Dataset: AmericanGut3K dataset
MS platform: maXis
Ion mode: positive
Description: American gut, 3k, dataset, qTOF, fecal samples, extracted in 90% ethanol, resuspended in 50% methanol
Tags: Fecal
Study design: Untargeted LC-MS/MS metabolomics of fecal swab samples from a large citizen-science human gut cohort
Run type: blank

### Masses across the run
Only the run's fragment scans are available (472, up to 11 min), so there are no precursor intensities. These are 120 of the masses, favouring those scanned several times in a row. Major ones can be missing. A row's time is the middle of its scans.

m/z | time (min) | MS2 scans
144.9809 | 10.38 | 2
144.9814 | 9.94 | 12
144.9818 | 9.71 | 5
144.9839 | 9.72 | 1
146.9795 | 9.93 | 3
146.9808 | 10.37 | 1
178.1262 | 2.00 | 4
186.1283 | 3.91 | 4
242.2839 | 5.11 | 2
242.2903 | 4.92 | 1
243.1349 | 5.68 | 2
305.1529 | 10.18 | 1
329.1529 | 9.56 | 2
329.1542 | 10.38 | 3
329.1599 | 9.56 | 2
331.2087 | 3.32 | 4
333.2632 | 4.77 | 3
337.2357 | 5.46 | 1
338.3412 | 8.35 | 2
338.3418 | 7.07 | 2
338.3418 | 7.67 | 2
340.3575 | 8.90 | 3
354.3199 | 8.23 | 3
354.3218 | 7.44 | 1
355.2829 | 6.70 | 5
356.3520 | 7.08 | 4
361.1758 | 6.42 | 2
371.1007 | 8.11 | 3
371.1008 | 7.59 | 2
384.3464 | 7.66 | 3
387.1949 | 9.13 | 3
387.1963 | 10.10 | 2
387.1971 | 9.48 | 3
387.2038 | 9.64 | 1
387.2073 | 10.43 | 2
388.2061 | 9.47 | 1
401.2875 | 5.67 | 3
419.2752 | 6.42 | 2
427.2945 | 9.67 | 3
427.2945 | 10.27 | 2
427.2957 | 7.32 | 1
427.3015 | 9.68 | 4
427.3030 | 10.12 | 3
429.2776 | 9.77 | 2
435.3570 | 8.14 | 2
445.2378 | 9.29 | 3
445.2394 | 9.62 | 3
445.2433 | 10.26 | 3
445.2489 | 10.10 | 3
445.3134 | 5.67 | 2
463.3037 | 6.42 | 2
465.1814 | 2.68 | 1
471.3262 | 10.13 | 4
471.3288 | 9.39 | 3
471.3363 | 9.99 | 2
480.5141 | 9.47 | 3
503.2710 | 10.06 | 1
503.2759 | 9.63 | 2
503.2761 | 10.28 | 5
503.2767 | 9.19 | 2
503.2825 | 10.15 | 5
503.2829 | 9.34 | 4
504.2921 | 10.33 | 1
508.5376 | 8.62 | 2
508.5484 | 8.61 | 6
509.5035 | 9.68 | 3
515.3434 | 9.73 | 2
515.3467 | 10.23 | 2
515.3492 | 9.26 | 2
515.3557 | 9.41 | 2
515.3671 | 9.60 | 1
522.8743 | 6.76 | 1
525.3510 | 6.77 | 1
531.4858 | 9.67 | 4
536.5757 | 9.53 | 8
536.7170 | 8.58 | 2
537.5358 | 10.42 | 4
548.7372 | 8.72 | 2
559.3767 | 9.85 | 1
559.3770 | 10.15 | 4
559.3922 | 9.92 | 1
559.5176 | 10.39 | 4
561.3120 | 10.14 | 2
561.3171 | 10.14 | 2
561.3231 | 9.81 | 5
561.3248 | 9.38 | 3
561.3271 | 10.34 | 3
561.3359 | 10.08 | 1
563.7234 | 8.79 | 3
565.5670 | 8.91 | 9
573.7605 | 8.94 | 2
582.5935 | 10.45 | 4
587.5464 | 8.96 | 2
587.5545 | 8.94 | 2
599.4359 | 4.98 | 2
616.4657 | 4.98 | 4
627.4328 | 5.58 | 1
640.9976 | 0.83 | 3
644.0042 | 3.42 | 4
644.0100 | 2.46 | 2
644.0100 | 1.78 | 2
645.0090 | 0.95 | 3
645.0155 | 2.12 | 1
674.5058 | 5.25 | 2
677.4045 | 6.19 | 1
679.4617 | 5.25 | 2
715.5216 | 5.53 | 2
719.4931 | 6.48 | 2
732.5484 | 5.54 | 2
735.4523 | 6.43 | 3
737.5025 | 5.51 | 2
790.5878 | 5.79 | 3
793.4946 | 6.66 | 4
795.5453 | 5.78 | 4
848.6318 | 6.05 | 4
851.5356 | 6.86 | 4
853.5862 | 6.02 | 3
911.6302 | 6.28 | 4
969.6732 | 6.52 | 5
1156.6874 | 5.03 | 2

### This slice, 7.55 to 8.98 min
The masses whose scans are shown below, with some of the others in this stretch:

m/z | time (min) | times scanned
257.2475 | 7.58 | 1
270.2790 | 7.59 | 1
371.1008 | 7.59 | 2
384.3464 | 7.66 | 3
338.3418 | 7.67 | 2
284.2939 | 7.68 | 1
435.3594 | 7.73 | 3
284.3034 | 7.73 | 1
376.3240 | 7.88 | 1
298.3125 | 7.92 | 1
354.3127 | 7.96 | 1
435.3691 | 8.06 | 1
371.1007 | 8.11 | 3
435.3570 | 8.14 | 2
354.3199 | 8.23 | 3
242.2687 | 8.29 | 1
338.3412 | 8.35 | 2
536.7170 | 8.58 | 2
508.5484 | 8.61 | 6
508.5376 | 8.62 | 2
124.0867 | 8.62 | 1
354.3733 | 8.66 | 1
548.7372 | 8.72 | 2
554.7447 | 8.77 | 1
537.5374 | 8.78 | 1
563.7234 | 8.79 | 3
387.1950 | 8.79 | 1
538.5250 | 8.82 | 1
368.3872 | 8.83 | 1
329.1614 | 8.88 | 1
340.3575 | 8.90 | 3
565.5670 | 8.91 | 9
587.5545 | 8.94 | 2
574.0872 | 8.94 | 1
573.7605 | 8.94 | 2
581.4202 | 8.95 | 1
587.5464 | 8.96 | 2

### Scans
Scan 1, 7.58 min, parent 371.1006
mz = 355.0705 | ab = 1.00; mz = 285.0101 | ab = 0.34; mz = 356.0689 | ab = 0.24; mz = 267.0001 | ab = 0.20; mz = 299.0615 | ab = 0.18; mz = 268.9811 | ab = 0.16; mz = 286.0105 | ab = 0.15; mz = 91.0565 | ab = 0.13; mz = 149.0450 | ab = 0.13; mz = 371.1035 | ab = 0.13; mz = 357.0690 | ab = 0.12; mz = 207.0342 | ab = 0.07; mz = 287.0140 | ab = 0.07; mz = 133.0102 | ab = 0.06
Reads as siloxane background ion.

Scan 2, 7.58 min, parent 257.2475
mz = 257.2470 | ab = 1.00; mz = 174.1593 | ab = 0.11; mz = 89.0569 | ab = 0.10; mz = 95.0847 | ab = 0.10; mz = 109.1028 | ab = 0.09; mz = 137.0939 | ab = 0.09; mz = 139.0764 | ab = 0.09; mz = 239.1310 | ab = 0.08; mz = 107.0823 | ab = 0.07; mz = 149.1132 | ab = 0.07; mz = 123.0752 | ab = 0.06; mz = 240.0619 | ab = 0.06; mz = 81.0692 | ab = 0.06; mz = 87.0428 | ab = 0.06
Likely formula C16H32O2 ([M+H]+, ion C16H33O2+).

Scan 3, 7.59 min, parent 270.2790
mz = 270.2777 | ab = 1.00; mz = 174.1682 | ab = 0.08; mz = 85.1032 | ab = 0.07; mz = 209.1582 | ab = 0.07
Ion formula probably C17H36NO+.

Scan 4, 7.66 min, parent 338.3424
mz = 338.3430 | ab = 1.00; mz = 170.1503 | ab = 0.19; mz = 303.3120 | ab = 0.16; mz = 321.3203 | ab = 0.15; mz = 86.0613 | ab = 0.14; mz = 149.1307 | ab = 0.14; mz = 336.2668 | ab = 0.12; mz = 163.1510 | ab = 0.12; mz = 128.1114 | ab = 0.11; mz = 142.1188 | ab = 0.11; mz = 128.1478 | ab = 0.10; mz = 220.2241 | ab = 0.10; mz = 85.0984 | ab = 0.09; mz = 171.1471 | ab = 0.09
Ion formula probably C22H44NO+.

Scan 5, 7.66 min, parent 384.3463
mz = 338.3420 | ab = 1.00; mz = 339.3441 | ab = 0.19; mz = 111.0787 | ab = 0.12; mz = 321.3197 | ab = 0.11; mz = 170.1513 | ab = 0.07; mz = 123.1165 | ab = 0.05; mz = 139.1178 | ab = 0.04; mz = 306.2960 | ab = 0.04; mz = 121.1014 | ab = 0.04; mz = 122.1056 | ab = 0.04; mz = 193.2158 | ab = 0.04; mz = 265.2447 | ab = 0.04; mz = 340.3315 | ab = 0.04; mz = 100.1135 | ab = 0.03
Likely formula C23H45NO3 ([M+H]+, ion C23H46NO3+).
Candidates for C23H45NO3 [M+H]+, with the chance of each:
13% 2-amino-8-oxotricosanoic acid, CCCCCCCCCCCCCCCC(=O)CCCCCC(N)C(=O)O
87% other
Peak assignments:
m/z 123.1165 C9H15+
m/z 338.3420 C22H44NO+ loss of CH2O2

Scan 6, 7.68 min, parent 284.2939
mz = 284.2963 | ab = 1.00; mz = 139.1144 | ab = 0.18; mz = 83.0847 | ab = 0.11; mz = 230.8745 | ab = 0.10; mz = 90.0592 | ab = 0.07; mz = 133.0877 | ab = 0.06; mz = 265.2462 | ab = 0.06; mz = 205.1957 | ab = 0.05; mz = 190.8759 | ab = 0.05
Ion formula probably C18H38NO+.

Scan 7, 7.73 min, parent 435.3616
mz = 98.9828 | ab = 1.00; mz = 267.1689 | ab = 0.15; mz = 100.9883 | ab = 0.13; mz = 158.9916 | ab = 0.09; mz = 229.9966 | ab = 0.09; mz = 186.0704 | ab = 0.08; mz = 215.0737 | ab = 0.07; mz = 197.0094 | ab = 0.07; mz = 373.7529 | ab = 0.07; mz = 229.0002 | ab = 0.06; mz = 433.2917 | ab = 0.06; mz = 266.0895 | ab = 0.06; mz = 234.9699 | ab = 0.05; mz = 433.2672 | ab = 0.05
Ion formula C24H52O4P+; adduct and structure open. This scan alone may not settle the call.

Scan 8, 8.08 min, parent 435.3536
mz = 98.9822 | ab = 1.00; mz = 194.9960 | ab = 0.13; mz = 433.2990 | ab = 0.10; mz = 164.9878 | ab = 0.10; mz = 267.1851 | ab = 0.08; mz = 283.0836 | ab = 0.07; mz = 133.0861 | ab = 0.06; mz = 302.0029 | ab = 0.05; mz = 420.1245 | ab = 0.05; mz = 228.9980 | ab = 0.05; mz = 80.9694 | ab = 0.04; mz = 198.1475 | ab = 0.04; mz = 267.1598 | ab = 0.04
Ion formula probably C24H48N2NaO3+. This scan alone may not settle the call. Much of the strong signal is not assigned to this ion.

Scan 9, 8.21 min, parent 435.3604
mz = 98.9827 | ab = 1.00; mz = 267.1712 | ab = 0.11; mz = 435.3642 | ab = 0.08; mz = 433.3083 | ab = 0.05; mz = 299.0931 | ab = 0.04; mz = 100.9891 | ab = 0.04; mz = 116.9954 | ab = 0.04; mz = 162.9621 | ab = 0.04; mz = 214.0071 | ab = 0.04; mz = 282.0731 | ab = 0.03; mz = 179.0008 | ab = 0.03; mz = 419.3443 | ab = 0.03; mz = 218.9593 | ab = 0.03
Ion formula C24H52O4P+; adduct and structure open. This scan alone may not settle the call.

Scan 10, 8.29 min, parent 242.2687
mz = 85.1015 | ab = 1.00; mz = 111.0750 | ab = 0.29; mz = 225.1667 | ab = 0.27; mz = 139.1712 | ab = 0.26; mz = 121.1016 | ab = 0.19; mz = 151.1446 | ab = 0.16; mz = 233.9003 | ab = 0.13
No annotation.

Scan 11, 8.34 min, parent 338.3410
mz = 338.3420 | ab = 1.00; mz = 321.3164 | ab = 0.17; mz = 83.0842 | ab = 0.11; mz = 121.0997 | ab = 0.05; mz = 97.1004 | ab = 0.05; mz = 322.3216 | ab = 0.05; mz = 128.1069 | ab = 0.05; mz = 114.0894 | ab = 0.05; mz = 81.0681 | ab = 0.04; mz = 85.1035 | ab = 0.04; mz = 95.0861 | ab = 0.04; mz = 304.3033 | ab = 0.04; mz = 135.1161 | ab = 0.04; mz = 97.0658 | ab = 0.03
Ion formula C22H44NO+; adduct and structure open. This scan alone may not settle the call.

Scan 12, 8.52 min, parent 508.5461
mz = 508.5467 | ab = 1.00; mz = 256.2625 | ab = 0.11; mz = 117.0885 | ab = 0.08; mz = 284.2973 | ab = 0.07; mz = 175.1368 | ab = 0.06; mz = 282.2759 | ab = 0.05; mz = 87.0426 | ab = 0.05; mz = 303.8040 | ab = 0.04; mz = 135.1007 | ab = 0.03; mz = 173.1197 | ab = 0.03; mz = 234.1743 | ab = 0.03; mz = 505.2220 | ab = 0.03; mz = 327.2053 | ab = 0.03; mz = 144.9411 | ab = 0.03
Ion formula probably C34H70NO+. This scan alone may not settle the call.

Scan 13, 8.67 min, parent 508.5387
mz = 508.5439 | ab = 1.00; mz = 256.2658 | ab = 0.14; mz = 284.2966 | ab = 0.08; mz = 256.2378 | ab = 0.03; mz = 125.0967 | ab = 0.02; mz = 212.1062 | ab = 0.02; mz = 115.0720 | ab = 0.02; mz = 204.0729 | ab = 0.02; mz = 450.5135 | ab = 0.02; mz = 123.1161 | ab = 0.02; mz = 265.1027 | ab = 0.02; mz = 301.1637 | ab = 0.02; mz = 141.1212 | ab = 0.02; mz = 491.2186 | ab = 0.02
Low-mass fragments fit 125.0967 C8H13O+, 123.1161 C9H15+.

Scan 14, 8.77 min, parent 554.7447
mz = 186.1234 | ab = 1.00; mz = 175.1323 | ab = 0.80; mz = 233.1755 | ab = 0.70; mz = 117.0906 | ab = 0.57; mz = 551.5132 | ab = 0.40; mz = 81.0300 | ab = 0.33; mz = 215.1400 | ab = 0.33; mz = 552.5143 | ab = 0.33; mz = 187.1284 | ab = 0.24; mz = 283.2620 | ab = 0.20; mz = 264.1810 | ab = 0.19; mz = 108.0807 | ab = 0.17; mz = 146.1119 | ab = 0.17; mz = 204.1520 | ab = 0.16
Low-mass fragments fit 108.0807 C7H10N+.

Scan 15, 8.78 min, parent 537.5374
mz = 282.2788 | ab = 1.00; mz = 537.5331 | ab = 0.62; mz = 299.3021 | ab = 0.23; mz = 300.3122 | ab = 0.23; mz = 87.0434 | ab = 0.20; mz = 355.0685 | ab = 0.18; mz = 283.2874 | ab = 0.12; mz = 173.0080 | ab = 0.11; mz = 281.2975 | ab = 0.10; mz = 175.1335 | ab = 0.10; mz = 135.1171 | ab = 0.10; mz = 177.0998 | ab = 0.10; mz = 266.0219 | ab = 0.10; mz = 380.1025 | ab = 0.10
Likely formula C34H68N2O2 ([M+H]+, ion C34H69N2O2+). This scan alone may not settle the call.
Candidates for C34H68N2O2 [M+H]+, with the chance of each:
24% N-[2-(hexadecanoylamino)ethyl]hexadecanamide, CCCCCCCCCCCCCCCC(=O)NCCNC(=O)CCCCCCCCCCCCCCC
6% 2-hexyl-N-[2-(2-hexyldecanoylamino)ethyl]decanamide, CCCCCCCCC(CCCCCC)C(=O)NCCNC(=O)C(CCCCCC)CCCCCCCC
70% other
Peak assignments:
m/z 87.0434 C4H7O2+
m/z 135.1171 C10H15+
m/z 282.2788 C18H36NO+
m/z 537.5331 C34H69N2O2+ precursor

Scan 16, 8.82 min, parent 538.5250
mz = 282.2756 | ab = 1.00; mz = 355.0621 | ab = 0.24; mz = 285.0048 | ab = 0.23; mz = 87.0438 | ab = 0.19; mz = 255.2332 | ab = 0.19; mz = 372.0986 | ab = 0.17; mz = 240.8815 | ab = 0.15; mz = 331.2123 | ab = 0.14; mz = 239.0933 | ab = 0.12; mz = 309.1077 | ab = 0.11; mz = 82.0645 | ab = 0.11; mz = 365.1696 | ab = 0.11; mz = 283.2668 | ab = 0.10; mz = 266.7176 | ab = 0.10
Low-mass fragments fit 87.0438 C4H7O2+, 82.0645 C5H8N+.

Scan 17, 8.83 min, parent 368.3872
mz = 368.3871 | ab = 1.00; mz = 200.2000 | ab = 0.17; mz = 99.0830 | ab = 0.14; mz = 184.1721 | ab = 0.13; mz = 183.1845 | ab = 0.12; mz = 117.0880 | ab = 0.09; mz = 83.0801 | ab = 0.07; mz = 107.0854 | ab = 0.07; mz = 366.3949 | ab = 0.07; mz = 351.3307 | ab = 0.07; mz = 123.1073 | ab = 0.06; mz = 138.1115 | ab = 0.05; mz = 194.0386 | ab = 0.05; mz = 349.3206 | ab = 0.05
Ion formula probably C24H50NO+. This scan alone may not settle the call.

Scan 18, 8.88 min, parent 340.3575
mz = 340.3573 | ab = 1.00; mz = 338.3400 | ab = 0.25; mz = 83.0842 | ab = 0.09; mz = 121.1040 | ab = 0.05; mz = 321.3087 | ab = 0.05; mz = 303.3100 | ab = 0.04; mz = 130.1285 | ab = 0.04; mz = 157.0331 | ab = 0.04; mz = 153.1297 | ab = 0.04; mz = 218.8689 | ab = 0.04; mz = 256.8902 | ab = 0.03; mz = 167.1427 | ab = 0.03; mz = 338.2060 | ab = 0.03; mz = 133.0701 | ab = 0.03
Ion formula probably C22H46NO+.

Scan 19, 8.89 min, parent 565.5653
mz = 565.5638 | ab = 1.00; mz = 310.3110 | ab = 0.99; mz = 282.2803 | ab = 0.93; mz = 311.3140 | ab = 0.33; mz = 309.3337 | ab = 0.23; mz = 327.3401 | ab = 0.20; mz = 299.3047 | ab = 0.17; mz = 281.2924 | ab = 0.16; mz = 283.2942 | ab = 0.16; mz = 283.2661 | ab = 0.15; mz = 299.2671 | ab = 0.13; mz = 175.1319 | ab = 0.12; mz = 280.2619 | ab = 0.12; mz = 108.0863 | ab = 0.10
[M+H]+ of C36H72N2O2; probably N-[2-(hexadecanoylamino)ethyl]octadecanamide, CCCCCCCCCCCCCCCCCC(=O)NCCNC(=O)CCCCCCCCCCCCCCC or a near isomer. This scan alone may not settle the call.
Peak assignments:
m/z 280.2619 C18H34NO+
m/z 282.2803 C18H36NO+
m/z 299.2671 C17H35N2O2+
m/z 299.3047 C18H39N2O+
m/z 310.3110 C20H40NO+
m/z 565.5638 C36H73N2O2+ precursor

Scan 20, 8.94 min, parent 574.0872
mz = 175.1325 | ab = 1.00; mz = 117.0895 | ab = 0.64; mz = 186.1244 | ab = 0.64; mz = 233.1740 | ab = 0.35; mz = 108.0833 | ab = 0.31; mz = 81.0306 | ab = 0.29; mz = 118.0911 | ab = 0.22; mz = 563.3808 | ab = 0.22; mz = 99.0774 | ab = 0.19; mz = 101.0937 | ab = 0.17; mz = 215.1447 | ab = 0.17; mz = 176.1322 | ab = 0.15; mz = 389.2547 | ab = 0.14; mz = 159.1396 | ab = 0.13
Unassigned.

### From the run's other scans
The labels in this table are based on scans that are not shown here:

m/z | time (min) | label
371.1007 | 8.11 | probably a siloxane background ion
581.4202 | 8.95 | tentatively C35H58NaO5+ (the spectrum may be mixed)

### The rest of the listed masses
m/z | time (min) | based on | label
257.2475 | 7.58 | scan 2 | probably C16H32O2 [M+H]+
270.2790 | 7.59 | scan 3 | tentatively C17H36NO+
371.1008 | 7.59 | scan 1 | probably a siloxane background ion
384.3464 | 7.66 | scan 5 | probably C23H45NO3 [M+H]+
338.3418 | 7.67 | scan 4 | tentatively C22H44NO+
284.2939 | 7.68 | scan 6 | tentatively C18H38NO+
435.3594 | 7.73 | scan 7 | probably C24H52O4P+
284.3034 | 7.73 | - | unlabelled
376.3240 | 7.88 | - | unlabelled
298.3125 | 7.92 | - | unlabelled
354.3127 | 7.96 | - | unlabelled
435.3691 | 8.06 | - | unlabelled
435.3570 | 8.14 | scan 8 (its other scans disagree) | tentatively C24H48N2NaO3+ (the spectrum may be mixed)
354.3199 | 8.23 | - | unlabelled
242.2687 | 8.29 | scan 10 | unlabelled
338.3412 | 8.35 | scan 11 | probably C22H44NO+
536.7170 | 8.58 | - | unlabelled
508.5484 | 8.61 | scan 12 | tentatively C34H70NO+
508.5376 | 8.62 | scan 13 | unlabelled
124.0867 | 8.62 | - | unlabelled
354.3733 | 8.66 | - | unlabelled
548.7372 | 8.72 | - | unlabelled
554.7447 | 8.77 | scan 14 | unlabelled
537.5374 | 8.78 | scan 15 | probably C34H68N2O2 [M+H]+
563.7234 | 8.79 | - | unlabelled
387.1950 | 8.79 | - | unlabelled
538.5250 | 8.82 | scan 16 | unlabelled
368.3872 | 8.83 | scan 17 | tentatively C24H50NO+
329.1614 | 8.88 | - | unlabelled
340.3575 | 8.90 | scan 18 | tentatively C22H46NO+
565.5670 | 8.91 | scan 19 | likely N-[2-(hexadecanoylamino)ethyl]octadecanamide or an isomer, C36H72N2O2 [M+H]+, usually a lab contaminant
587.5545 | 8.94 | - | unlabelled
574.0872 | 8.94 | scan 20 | unlabelled
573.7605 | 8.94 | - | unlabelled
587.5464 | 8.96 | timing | probably [M+Na]+ of the molecule that gives 565.5670 (likely N-[2-(hexadecanoylamino)ethyl]octadecanamide or an isomer), usually a lab contaminant

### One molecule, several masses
- At 8.91 min, 2 masses probably come from one molecule, likely N-[2-(hexadecanoylamino)ethyl]octadecanamide or an isomer (C36H72N2O2), usually a lab contaminant: 565.5670 [M+H]+ and 587.5464 [M+Na]+.